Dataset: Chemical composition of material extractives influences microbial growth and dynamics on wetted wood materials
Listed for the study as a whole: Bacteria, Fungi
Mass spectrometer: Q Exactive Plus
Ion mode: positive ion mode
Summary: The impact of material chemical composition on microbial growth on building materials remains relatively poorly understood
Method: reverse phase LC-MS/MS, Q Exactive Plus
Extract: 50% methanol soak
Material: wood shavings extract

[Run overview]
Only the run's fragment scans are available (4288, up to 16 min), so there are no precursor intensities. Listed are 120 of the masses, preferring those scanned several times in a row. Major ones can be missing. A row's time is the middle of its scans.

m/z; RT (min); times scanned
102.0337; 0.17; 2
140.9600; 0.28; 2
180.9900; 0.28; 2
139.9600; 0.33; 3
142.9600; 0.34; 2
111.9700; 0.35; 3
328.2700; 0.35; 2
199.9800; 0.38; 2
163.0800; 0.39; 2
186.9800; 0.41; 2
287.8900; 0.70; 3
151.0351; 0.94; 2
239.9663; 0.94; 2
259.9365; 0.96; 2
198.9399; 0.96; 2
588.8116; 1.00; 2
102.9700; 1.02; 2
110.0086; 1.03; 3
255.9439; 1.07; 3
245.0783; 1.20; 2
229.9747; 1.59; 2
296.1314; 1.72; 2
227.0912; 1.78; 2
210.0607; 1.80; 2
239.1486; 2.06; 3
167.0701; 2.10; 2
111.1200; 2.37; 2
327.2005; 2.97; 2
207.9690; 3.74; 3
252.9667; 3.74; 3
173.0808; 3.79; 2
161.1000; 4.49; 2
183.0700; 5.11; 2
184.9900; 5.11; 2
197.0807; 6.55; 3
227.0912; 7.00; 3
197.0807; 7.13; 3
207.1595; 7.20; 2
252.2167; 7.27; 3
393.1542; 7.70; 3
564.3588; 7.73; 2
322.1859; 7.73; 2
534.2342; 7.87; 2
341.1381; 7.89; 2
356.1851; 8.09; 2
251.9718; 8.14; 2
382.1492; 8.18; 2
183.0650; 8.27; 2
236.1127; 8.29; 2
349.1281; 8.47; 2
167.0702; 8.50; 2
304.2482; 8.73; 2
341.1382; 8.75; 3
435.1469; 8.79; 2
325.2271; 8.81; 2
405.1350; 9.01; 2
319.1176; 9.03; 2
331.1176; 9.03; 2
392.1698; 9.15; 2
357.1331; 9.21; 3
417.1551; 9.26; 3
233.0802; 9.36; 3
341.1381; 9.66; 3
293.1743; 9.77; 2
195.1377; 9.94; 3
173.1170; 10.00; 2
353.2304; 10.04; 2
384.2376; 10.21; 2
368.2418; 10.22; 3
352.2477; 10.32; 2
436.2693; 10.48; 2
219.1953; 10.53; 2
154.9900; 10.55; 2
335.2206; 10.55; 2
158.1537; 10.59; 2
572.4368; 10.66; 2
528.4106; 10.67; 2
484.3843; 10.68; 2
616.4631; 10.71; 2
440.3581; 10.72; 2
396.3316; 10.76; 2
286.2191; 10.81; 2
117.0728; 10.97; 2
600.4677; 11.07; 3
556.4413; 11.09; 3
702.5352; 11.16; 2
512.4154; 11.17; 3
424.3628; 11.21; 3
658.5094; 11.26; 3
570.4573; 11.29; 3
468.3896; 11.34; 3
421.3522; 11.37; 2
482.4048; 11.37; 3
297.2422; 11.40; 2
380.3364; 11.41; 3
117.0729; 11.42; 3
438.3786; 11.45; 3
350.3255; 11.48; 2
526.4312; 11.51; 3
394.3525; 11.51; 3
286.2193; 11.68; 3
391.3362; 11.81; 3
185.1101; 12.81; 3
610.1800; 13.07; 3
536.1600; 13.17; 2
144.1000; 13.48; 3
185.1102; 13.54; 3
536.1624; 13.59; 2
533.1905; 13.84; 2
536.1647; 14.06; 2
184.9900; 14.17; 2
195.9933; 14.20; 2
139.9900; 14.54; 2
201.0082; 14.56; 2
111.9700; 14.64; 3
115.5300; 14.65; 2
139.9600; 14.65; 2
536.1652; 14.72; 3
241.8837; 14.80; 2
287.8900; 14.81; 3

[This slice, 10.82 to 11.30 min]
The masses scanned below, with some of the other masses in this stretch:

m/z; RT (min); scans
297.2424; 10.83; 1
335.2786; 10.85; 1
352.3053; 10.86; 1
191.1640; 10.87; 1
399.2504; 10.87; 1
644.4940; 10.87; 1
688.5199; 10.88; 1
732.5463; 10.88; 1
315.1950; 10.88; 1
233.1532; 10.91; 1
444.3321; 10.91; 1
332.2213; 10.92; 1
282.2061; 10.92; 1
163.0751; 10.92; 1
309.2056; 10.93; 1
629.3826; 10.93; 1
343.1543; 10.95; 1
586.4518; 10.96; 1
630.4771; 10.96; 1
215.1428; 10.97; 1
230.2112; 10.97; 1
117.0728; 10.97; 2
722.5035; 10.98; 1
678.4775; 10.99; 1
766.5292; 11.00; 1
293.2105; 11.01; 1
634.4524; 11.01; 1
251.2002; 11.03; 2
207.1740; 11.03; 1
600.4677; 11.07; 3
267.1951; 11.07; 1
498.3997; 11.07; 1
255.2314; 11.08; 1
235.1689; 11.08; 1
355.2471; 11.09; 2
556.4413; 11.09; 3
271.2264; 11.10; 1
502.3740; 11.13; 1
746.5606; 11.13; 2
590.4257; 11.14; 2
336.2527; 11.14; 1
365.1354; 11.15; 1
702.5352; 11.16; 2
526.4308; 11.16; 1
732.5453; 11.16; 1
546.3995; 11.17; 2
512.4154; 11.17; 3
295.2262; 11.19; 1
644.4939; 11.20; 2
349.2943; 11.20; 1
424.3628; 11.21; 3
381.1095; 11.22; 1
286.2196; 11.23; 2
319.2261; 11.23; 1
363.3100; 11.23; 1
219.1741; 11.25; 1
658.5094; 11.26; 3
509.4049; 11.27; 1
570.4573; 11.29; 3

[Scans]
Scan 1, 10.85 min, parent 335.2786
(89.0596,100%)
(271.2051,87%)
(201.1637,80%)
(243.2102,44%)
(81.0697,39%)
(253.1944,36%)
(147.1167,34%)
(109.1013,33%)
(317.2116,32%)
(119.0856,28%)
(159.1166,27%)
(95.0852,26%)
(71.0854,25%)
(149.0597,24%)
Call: Ion formula C18H39O5+; adduct and structure open. This ion alone may not settle the call.
Peak formulas, by exact mass:
- 71.0854 C5H11+
- 81.0697 C6H9+
- 95.0852 C7H11+
- 109.1013 C8H13+
- 119.0856 C9H11+
- 147.1167 C11H15+
- 159.1166 C12H15+

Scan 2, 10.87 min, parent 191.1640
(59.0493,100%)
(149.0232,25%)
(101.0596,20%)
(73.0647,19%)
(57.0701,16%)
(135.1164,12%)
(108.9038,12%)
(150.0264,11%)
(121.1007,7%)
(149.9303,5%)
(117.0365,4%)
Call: Ion C10H23O3+, likely [M+H]+ of C10H22O3; structure open.
Peak formulas, by exact mass:
- 57.0701 C4H9+ (loss of C6H14O3)
- 59.0493 C3H7O+ (loss of C7H16O2)
- 73.0647 C4H9O+ (loss of C6H14O2)
- 101.0596 C5H9O2+
- 121.1007 C9H13+
Ranked candidates for C10H22O3 [M+H]+:
- 1-(1-butoxypropan-2-yloxy)propan-2-ol, CCCCOCC(C)OCC(C)O, p=17%
- 3-(3-butoxypropoxy)propan-1-ol, CCCCOCCCOCCCO (in silico), p=3%
- something else, p=80%

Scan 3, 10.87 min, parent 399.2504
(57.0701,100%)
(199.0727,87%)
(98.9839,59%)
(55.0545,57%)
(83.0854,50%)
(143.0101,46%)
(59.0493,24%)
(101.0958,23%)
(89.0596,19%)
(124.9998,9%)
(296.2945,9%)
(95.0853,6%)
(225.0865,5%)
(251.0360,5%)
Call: Putatively Tri(butoxyethyl)phosphate (C18H39O7P, [M+H]+): O(CCCC)CCOP(=O)(OCCOCCCC)OCCOCCCC.
Peak formulas, by exact mass:
- 55.0545 C4H7+
- 57.0701 C4H9+
- 59.0493 C3H7O+
- 83.0854 C6H11+
- 89.0596 C4H9O2+
- 98.9839 H4O4P+
- 101.0958 C6H13O+
- 124.9998 C2H6O4P+
- 143.0101 C2H8O5P+
- 199.0727 C6H16O5P+

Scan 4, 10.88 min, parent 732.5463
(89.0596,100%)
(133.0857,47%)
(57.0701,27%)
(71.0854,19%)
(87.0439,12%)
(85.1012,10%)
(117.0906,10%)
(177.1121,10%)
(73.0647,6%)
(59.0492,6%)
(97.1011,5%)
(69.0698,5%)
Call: Ion C36H78NO13+, likely [M+NH4]+ of C36H74O13; structure open.
Peak formulas, by exact mass:
- 57.0701 C4H9+
- 59.0492 C3H7O+
- 69.0698 C5H9+
- 71.0854 C5H11+
- 73.0647 C4H9O+
- 85.1012 C6H13+
- 87.0439 C4H7O2+
- 89.0596 C4H9O2+
- 97.1011 C7H13+
- 117.0906 C6H13O2+
- 133.0857 C6H13O3+
- 177.1121 C8H17O4+
Ranked candidates for C36H74O13 [M+NH4]+:
- CCCCCCCCCCCCOCCOCCOCCOCCOCCOCCOCCOCCOCCOCCOCCOCCO, p=46%
- something else, p=54%

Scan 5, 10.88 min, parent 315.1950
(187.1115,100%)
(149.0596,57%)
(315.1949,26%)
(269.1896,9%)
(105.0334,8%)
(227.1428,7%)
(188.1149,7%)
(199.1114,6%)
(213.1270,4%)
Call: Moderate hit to 1,4a-dimethyl-9-oxo-7-propan-2-yl-3,4,10,10a-tetrahydro-2H-phenanthrene-1-carboxylic acid, CC(C)c1ccc2c(c1)C(=O)CC1C(C)(C(=O)O)CCCC21C; C20H26O3 as [M+H]+. The formula is firmer than the structure.
Peak formulas, by exact mass:
- 187.1115 C13H15O+ (loss of C7H12O2)
- 199.1114 C14H15O+ (loss of C6H12O2)
- 213.1270 C15H17O+ (loss of C5H10O2)
- 227.1428 C16H19O+ (loss of C4H8O2)
- 269.1896 C19H25O+ (loss of CH2O2)
- 315.1949 C20H27O3+ (precursor)

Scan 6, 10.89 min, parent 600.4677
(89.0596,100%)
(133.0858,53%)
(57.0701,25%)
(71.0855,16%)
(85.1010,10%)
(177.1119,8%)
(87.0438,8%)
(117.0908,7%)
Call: [M+NH4]+ of Polidocanol (C30H62O10); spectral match. CCCCCCCCCCCCOCCOCCOCCOCCOCCOCCOCCOCCOCCO Chain, branch and double-bond positions are not determined.
Peak formulas, by exact mass:
- 57.0701 C4H9+
- 71.0855 C5H11+
- 85.1010 C6H13+
- 89.0596 C4H9O2+
- 117.0908 C6H13O2+
- 133.0858 C6H13O3+
- 177.1119 C8H17O4+

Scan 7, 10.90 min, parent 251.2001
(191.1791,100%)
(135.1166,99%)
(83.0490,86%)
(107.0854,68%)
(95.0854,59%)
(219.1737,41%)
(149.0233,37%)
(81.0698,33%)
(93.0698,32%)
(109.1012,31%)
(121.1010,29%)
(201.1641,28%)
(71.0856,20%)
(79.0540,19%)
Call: Ion formula C16H27O2+; adduct and structure open.
Peak formulas, by exact mass:
- 71.0856 C5H11+ (loss of C11H16O2)
- 79.0540 C6H7+ (loss of C10H20O2)
- 81.0698 C6H9+ (loss of C10H18O2)
- 83.0490 C5H7O+ (loss of C11H20O)
- 93.0698 C7H9+ (loss of C9H18O2)
- 95.0854 C7H11+ (loss of C9H16O2)
- 107.0854 C8H11+ (loss of C8H16O2)
- 109.1012 C8H13+ (loss of C8H14O2)
- 121.1010 C9H13+ (loss of C7H14O2)
- 135.1166 C10H15+ (loss of C6H12O2)
- 191.1791 C14H23+ (loss of C2H4O2)
- 201.1641 C15H21+
- 219.1737 C15H23O+ (loss of CH4O)

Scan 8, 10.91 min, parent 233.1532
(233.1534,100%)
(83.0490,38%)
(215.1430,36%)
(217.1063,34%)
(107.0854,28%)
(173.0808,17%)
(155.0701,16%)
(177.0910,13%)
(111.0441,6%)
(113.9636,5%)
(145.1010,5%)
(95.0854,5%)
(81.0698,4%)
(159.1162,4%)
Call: Ion formula C15H21O2+; adduct and structure open.
Peak formulas, by exact mass:
- 81.0698 C6H9+ (loss of C9H12O2)
- 83.0490 C5H7O+ (loss of C10H14O)
- 95.0854 C7H11+ (loss of C8H10O2)
- 107.0854 C8H11+ (loss of C7H10O2)
- 111.0441 C6H7O2+ (loss of C9H14)
- 145.1010 C11H13+ (loss of C4H8O2)
- 159.1162 C12H15+ (loss of C3H6O2)
- 177.0910 C11H13O2+ (loss of C4H8)
- 215.1430 C15H19O+ (loss of H2O)
- 233.1534 C15H21O2+ (precursor)

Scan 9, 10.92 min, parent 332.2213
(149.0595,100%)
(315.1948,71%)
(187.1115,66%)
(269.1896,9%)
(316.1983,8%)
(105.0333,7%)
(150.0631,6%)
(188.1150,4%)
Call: Comes out with scan 5, and the two masses fit one molecule, C20H26O3, as [M+H]+ there and [M+NH4]+ here. That would make the ion C20H30NO3+.
Peak formulas, by exact mass:
- 105.0333 C7H5O+
- 149.0595 C9H9O2+ (loss of C11H21NO)
- 187.1115 C13H15O+ (loss of C7H15NO2)
- 269.1896 C19H25O+ (loss of CH5NO2)
- 315.1948 C20H27O3+ (loss of NH3)

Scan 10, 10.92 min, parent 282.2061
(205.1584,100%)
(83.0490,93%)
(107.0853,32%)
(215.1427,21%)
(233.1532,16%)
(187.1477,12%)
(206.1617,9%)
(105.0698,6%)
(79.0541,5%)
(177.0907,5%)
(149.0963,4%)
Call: Ion C16H28NO3+, likely [M+NH4]+ of C16H24O3; structure open.
Peak formulas, by exact mass:
- 79.0541 C6H7+
- 83.0490 C5H7O+ (loss of C11H21NO2)
- 105.0698 C8H9+ (loss of C8H19NO3)
- 107.0853 C8H11+ (loss of C8H17NO3)
- 149.0963 C10H13O+ (loss of C6H15NO2)
- 187.1477 C14H19+
- 205.1584 C14H21O+ (loss of C2H7NO2)
- 215.1427 C15H19O+
- 233.1532 C15H21O2+
Ranked candidates for C16H24O3 [M+NH4]+:
- Dehydrojuvabione, COC(=O)C1=CCC(C(C)CC(=O)C=C(C)C)CC1, p=37%
- something else, p=63%

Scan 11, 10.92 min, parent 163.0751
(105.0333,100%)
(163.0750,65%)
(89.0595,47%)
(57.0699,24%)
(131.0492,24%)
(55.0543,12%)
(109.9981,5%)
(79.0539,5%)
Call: Ion formula C10H11O2+; adduct and structure open. Possibly formed in the source.
Peak formulas, by exact mass:
- 55.0543 C4H7+ (loss of C6H4O2)
- 79.0539 C6H7+ (loss of C4H4O2)
- 105.0333 C7H5O+ (loss of C3H6O)
- 131.0492 C9H7O+ (loss of CH4O)
- 163.0750 C10H11O2+ (precursor)

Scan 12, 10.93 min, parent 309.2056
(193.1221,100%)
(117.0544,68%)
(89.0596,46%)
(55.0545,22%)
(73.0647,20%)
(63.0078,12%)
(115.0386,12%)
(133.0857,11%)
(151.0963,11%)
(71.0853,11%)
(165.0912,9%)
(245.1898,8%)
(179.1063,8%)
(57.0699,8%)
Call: Best ion formula, uncertain: C18H29O4+.
Peak formulas, by exact mass:
- 55.0545 C4H7+
- 57.0699 C4H9+
- 63.0078 CH3O3+
- 71.0853 C5H11+
- 73.0647 C4H9O+
- 115.0386 C5H7O3+ (loss of C13H22O)
- 117.0544 C5H9O3+ (loss of C13H20O)
- 151.0963 C6H15O4+ (loss of C12H14)
- 165.0912 C10H13O2+ (loss of C8H16O2)
- 179.1063 C11H15O2+ (loss of C7H14O2)
- 193.1221 C12H17O2+ (loss of C6H12O2)
- 245.1898 C17H25O+ (loss of CH2O2 + H2O)

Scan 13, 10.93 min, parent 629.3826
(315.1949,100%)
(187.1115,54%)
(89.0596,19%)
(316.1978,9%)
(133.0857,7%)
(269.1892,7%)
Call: Appears at about the same time as scan 5, and together they fit one molecule, C20H26O3, as [M+H]+ there and [2M+H]+ here. So this ion is probably C40H53O6+.
Peak formulas, by exact mass:
- 187.1115 C13H15O+
- 269.1892 C19H25O+
- 315.1949 C20H27O3+

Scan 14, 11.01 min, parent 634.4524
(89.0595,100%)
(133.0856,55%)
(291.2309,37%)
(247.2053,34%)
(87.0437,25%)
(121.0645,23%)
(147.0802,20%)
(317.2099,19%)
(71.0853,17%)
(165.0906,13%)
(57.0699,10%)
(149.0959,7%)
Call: [M+NH4]+ of C33H60O10. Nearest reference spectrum Nonoxynol-9, O(CCOCCOCCOCCOCCOCCO)CCOCCOCCOc1ccc(CCCCCCCCC)cc1; the fit is partial, so an isomer is as likely.
Peak formulas, by exact mass:
- 57.0699 C4H9+
- 71.0853 C5H11+
- 87.0437 C4H7O2+
- 89.0595 C4H9O2+
- 121.0645 C8H9O+
- 133.0856 C6H13O3+
- 147.0802 C10H11O+
- 149.0959 C10H13O+
- 165.0906 C10H13O2+
- 247.2053 C17H27O+
- 291.2309 C19H31O2+

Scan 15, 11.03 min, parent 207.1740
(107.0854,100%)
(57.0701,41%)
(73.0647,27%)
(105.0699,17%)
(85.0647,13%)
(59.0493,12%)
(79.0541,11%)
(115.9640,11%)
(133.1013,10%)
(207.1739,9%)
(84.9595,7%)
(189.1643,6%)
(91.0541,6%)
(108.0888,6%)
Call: Ion formula C14H23O+; adduct and structure open.
Peak formulas, by exact mass:
- 57.0701 C4H9+ (loss of C10H14O)
- 59.0493 C3H7O+ (loss of C11H16)
- 73.0647 C4H9O+ (loss of C10H14)
- 79.0541 C6H7+ (loss of C8H16O)
- 85.0647 C5H9O+ (loss of C9H14)
- 91.0541 C7H7+ (loss of C7H16O)
- 105.0699 C8H9+ (loss of C6H14O)
- 107.0854 C8H11+ (loss of C6H12O)
- 133.1013 C10H13+ (loss of C4H10O)
- 189.1643 C14H21+ (loss of H2O)
- 207.1739 C14H23O+ (precursor)

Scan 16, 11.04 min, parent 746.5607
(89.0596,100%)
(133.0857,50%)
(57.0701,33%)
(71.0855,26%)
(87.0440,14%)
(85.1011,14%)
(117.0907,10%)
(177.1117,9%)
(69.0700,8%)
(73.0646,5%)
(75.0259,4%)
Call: Ion C37H80NO13+, likely [M+NH4]+ of C37H76O13; structure open.
Peak formulas, by exact mass:
- 57.0701 C4H9+
- 69.0700 C5H9+
- 71.0855 C5H11+
- 73.0646 C4H9O+
- 85.1011 C6H13+
- 87.0440 C4H7O2+
- 89.0596 C4H9O2+
- 117.0907 C6H13O2+
- 133.0857 C6H13O3+
- 177.1117 C8H17O4+

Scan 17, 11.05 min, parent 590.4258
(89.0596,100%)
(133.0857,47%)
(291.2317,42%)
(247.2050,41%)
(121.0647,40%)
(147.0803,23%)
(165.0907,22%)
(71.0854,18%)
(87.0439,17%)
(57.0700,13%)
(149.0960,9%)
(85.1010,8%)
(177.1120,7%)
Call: Ion C31H60NO9+, likely [M+NH4]+ of C31H56O9; structure open.
Peak formulas, by exact mass:
- 57.0700 C4H9+
- 71.0854 C5H11+
- 85.1010 C6H13+
- 87.0439 C4H7O2+
- 121.0647 C8H9O+
- 147.0803 C10H11O+
- 149.0960 C10H13O+
- 165.0907 C10H13O2+
- 247.2050 C17H27O+
- 291.2317 C19H31O2+
Ranked candidates for C31H56O9 [M+NH4]+:
- CCCCCCCCCc1ccc(OCCOCCOCCOCCOCCOCCOCCOCCO)cc1, p=42%
- CCCCCCC(C)(C)c1ccc(OCCOCCOCCOCCOCCOCCOCCOCCO)cc1, p=7%
- CCC(C)CCC(CC)c1ccc(OCCOCCOCCOCCOCCOCCOCCOCCO)cc1, p=3%
- something else, p=48%

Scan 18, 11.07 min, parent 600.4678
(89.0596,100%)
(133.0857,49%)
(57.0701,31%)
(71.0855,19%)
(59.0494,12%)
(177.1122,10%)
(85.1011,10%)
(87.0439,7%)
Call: [M+NH4]+, C30H62O10, CCCCCCCCCCCCOCCOCCOCCOCCOCCOCCOCCOCCOCCO, Polidocanol [level 2] Branching and double-bond position are not determined by this spectrum.
Peak formulas, by exact mass:
- 57.0701 C4H9+
- 71.0855 C5H11+
- 85.1011 C6H13+
- 89.0596 C4H9O2+
- 133.0857 C6H13O3+
- 177.1122 C8H17O4+

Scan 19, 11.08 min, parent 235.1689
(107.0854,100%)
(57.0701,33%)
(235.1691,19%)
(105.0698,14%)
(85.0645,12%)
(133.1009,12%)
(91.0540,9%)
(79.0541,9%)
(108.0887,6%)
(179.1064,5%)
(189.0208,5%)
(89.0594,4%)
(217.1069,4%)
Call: Ion formula C15H23O2+; adduct and structure open.
Peak formulas, by exact mass:
- 57.0701 C4H9+ (loss of C11H14O2)
- 79.0541 C6H7+ (loss of C9H16O2)
- 85.0645 C5H9O+ (loss of C10H14O)
- 91.0540 C7H7+ (loss of C8H16O2)
- 105.0698 C8H9+ (loss of C7H14O2)
- 107.0854 C8H11+ (loss of C7H12O2)
- 133.1009 C10H13+ (loss of C5H10O2)
- 179.1064 C11H15O2+ (loss of C4H8)
- 235.1691 C15H23O2+ (precursor)
Ranked candidates for C15H22O2 [M+H]+:
- Deca-4,6-diyn-1-yl 3-methylbutanoate, CCCC#CC#CCCCOC(=O)CC(C)C, p=8%
- 8-tricyclo[5.2.1.02,6]dec-2(6)-enyl 2-methylbutanoate, CCC(C)C(=O)OC1CC2CC1C1=C2CCC1, p=7%
- something else, p=85%

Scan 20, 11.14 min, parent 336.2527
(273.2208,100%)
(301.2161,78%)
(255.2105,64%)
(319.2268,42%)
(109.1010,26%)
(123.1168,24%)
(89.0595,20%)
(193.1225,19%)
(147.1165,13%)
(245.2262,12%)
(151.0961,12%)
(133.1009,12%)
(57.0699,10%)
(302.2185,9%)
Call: Ion formula C20H34NO3+; adduct and structure open. Likely class: Prenol lipids.
Peak formulas, by exact mass:
- 57.0699 C4H9+
- 109.1010 C8H13+
- 123.1168 C9H15+
- 133.1009 C10H13+
- 147.1165 C11H15+ (loss of C9H19NO3)
- 193.1225 C12H17O2+ (loss of C8H17NO)
- 245.2262 C18H29+ (loss of C2H5NO3)
- 255.2105 C19H27+
- 273.2208 C19H29O+ (loss of CH5NO2)
- 301.2161 C20H29O2+ (loss of H2O + NH3)
- 319.2268 C20H31O3+ (loss of NH3)

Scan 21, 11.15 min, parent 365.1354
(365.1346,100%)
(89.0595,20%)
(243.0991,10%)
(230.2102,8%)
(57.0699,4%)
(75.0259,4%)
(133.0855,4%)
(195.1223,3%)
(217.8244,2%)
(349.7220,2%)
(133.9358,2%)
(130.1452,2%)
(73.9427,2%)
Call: [M+Na]+ of C20H22O5; best candidate, uncertain: Di(propylene glycol) dibenzoate, CC(COCC(C)OC(=O)c1ccccc1)OC(=O)c1ccccc1. This ion alone may not settle the call.
Peak formulas, by exact mass:
- 57.0699 C4H9+
- 243.0991 C13H16NaO3+ (loss of C7H6O2)
- 365.1346 C20H22NaO5+ (precursor)

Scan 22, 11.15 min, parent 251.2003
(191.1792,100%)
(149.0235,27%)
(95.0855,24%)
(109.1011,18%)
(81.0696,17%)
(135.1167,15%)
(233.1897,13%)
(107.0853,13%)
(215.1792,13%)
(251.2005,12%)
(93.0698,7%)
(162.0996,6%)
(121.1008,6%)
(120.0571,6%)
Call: Formula C16H26O2, ion [M+H]+. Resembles Sclareolide (CC1(C)CCCC2(C)C1CCC1(C)OC(=O)CC12) but not peak for peak; possibly an isomer.
Peak formulas, by exact mass:
- 81.0696 C6H9+ (loss of C10H18O2)
- 93.0698 C7H9+ (loss of C9H18O2)
- 95.0855 C7H11+ (loss of C9H16O2)
- 107.0853 C8H11+ (loss of C8H16O2)
- 109.1011 C8H13+ (loss of C8H14O2)
- 121.1008 C9H13+ (loss of C7H14O2)
- 135.1167 C10H15+ (loss of C6H12O2)
- 191.1792 C14H23+ (loss of C2H4O2)
- 215.1792 C16H23+ (loss of 2 H2O)
- 233.1897 C16H25O+ (loss of H2O)
- 251.2005 C16H27O2+ (precursor)

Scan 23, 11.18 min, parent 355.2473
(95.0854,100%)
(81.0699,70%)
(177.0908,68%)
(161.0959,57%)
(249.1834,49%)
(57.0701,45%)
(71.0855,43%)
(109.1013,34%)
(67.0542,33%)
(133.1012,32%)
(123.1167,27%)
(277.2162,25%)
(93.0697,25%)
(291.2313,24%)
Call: Best ion formula, uncertain: C20H35O5+. The call may need more than this one scan.
Peak formulas, by exact mass:
- 57.0701 C4H9+
- 67.0542 C5H7+
- 71.0855 C5H11+
- 81.0699 C6H9+
- 93.0697 C7H9+
- 95.0854 C7H11+
- 109.1013 C8H13+
- 123.1167 C9H15+
- 133.1012 C10H13+
- 161.0959 C11H13O+
- 177.0908 C11H13O2+
- 249.1834 C16H25O2+ (loss of C4H10O3)
- 277.2162 C18H29O2+ (loss of C2H6O3)
- 291.2313 C19H31O2+ (loss of CH2O2 + H2O)

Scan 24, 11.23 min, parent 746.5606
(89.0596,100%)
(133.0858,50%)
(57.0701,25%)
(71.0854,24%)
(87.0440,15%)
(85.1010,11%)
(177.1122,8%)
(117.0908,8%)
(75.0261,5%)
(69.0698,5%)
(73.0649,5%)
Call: Ion C37H80NO13+, likely [M+NH4]+ of C37H76O13; structure open.
Peak formulas, by exact mass:
- 57.0701 C4H9+
- 69.0698 C5H9+
- 71.0854 C5H11+
- 73.0649 C4H9O+
- 85.1010 C6H13+
- 87.0440 C4H7O2+
- 89.0596 C4H9O2+
- 117.0908 C6H13O2+
- 133.0858 C6H13O3+
- 177.1122 C8H17O4+

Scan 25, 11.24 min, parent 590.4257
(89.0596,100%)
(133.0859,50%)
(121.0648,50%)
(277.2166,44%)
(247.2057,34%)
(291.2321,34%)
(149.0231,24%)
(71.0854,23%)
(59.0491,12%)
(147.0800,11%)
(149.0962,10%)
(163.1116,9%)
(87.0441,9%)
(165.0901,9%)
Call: [M+NH4]+ of C31H56O9; a weak lead is CCCCCCCCCc1ccc(OCCOCCOCCOCCOCCOCCOCCOCCO)cc1 or something close to it.
Peak formulas, by exact mass:
- 59.0491 C3H7O+
- 71.0854 C5H11+
- 87.0441 C4H7O2+
- 121.0648 C8H9O+
- 147.0800 C10H11O+
- 149.0231 C8H5O3+
- 149.0962 C10H13O+
- 163.1116 C11H15O+
- 165.0901 C10H13O2+
- 247.2057 C17H27O+
- 277.2166 C18H29O2+
- 291.2321 C19H31O2+
Ranked candidates for C31H56O9 [M+NH4]+:
- CCCCCCCCCc1ccc(OCCOCCOCCOCCOCCOCCOCCOCCO)cc1, p=42%
- CCCCCCC(C)(C)c1ccc(OCCOCCOCCOCCOCCOCCOCCOCCO)cc1, p=7%
- CCC(C)CCC(CC)c1ccc(OCCOCCOCCOCCOCCOCCOCCOCCO)cc1, p=3%
- something else, p=48%

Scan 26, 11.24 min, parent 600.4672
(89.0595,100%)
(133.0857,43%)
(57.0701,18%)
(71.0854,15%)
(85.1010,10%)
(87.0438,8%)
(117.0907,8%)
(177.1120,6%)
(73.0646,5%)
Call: Polidocanol, C30H62O10, [M+NH4]+, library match (level 2). SMILES CCCCCCCCCCCCOCCOCCOCCOCCOCCOCCOCCOCCOCCO Branching and double-bond position are not determined by this spectrum.
Peak formulas, by exact mass:
- 57.0701 C4H9+
- 71.0854 C5H11+
- 73.0646 C4H9O+
- 85.1010 C6H13+
- 87.0438 C4H7O2+
- 89.0595 C4H9O2+
- 117.0907 C6H13O2+
- 133.0857 C6H13O3+
- 177.1120 C8H17O4+

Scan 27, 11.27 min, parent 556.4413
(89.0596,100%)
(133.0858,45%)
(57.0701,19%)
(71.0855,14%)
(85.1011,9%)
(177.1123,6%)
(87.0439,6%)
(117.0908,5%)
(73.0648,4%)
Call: [M+NH4]+ of C28H58O9; probably Octaethylene glycol monododecyl ether, CCCCCCCCCCCCOCCOCCOCCOCCOCCOCCOCCOCCO or a near isomer.
Peak formulas, by exact mass:
- 57.0701 C4H9+
- 71.0855 C5H11+
- 73.0648 C4H9O+
- 85.1011 C6H13+
- 87.0439 C4H7O2+
- 89.0596 C4H9O2+
- 117.0908 C6H13O2+
- 133.0858 C6H13O3+
- 177.1123 C8H17O4+

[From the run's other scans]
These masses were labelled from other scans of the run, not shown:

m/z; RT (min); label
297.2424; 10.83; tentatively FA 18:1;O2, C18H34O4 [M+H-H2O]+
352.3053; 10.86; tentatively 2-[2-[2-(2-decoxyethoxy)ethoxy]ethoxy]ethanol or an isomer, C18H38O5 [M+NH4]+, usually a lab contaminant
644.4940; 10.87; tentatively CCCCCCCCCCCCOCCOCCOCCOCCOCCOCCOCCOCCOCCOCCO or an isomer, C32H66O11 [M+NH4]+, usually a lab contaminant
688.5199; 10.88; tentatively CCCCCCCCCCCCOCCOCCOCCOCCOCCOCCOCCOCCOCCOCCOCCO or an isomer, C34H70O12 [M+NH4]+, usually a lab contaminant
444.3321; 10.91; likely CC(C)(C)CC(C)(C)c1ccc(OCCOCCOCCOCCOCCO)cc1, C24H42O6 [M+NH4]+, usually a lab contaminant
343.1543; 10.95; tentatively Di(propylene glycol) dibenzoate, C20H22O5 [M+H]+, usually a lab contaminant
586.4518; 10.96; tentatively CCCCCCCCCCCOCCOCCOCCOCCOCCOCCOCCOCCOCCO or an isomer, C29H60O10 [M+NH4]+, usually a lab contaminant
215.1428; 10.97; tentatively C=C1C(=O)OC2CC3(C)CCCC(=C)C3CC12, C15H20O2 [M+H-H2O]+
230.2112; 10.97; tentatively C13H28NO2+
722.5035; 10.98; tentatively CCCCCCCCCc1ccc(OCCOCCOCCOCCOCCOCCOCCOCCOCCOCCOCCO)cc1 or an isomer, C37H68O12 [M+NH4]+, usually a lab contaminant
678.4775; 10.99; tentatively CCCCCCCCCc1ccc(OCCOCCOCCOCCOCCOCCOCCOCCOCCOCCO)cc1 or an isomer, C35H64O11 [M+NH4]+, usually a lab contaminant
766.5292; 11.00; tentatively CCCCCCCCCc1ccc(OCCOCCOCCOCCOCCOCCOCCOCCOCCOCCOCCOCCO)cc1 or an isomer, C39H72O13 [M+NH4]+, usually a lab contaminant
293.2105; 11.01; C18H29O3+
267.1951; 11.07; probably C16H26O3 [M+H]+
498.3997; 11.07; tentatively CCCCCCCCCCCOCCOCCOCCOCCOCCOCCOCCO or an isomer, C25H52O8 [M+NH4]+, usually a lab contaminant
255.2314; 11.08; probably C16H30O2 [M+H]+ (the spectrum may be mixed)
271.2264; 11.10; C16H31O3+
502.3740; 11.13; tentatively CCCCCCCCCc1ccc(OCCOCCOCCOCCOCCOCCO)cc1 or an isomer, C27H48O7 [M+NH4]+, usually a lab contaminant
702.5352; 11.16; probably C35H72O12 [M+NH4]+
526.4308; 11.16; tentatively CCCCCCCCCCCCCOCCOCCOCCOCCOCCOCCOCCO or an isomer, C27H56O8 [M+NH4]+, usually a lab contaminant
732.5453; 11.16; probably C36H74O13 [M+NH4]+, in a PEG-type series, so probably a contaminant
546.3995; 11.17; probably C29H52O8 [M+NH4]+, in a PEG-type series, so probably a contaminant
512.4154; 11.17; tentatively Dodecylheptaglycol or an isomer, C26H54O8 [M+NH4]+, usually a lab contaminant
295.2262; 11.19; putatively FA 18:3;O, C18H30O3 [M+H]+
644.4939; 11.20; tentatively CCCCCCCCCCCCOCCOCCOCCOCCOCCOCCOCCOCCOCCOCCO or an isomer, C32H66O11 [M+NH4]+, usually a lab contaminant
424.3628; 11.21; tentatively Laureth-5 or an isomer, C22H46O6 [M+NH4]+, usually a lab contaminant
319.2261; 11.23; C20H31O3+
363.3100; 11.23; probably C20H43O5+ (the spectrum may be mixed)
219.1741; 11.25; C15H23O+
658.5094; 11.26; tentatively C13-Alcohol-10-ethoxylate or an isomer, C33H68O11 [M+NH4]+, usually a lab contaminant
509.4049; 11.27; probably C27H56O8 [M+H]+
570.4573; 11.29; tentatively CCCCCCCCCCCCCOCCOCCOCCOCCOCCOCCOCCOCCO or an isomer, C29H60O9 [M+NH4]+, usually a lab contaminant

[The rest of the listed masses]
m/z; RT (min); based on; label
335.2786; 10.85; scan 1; probably C18H39O5+
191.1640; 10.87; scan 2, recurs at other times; probably C10H22O3 [M+H]+ (perhaps background, or a peak's tail)
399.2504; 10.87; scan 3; putatively Tri(butoxyethyl)phosphate, C18H39O7P [M+H]+, usually a lab contaminant
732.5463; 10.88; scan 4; probably C36H74O13 [M+NH4]+, in a PEG-type series, so probably a contaminant
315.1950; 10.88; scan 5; tentatively 1,4a-dimethyl-9-oxo-7-propan-2-yl-3,4,10,10a-tetrahydro-2H-phenanthrene-1-carboxylic acid or an isomer, C20H26O3 [M+H]+
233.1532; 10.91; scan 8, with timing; probably [M+H]+ of the molecule that gives 215.1428 (tentatively C=C1C(=O)OC2CC3(C)CCCC(=C)C3CC12)
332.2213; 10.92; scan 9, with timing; probably [M+NH4]+ of the molecule that gives 315.1950 (C20H26O3)
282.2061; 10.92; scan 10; probably C16H24O3 [M+NH4]+
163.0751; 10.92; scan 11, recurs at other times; C10H11O2+ (perhaps background, or a peak's tail)
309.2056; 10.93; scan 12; tentatively C18H29O4+
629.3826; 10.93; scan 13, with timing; probably [2M+H]+ of the molecule that gives 315.1950 (C20H26O3)
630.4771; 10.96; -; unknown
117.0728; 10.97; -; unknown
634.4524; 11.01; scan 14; tentatively Nonoxynol-9 or an isomer, C33H60O10 [M+NH4]+, usually a lab contaminant
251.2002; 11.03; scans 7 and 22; tentatively Sclareolide or an isomer, C16H26O2 [M+H]+
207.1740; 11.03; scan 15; C14H23O+
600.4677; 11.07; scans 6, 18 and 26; putatively Polidocanol or an isomer, C30H62O10 [M+NH4]+, usually a lab contaminant
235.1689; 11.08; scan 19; C15H23O2+
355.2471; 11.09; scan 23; tentatively C20H35O5+
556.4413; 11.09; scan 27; likely Octaethylene glycol monododecyl ether or an isomer, C28H58O9 [M+NH4]+, usually a lab contaminant
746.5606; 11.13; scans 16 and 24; probably C37H76O13 [M+NH4]+
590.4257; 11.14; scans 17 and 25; tentatively CCCCCCCCCc1ccc(OCCOCCOCCOCCOCCOCCOCCOCCO)cc1 or an isomer, C31H56O9 [M+NH4]+, usually a lab contaminant
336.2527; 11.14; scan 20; C20H34NO3+
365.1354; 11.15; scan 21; tentatively Di(propylene glycol) dibenzoate, C20H22O5 [M+Na]+, usually a lab contaminant
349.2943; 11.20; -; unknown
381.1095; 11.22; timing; probably [M+K]+ of the molecule that gives 365.1354 (tentatively Di(propylene glycol) dibenzoate), usually a lab contaminant
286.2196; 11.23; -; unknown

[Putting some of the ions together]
- At 10.88 min, 3 masses probably come from one molecule, tentatively 1,4a-dimethyl-9-oxo-7-propan-2-yl-3,4,10,10a-tetrahydro-2H-phenanthrene-1-carboxylic acid or an isomer (C20H26O3): 315.1950 [M+H]+, 332.2213 [M+NH4]+ and 629.3826 [2M+H]+.
- At 10.97 min, 2 masses probably come from one molecule, tentatively C=C1C(=O)OC2CC3(C)CCCC(=C)C3CC12 (C15H20O2): 215.1428 [M+H-H2O]+ and 233.1532 [M+H]+.
- At 11.15 min, 2 masses probably come from one molecule, tentatively Di(propylene glycol) dibenzoate (C20H22O5), usually a lab contaminant: 365.1354 [M+Na]+ and 381.1095 [M+K]+.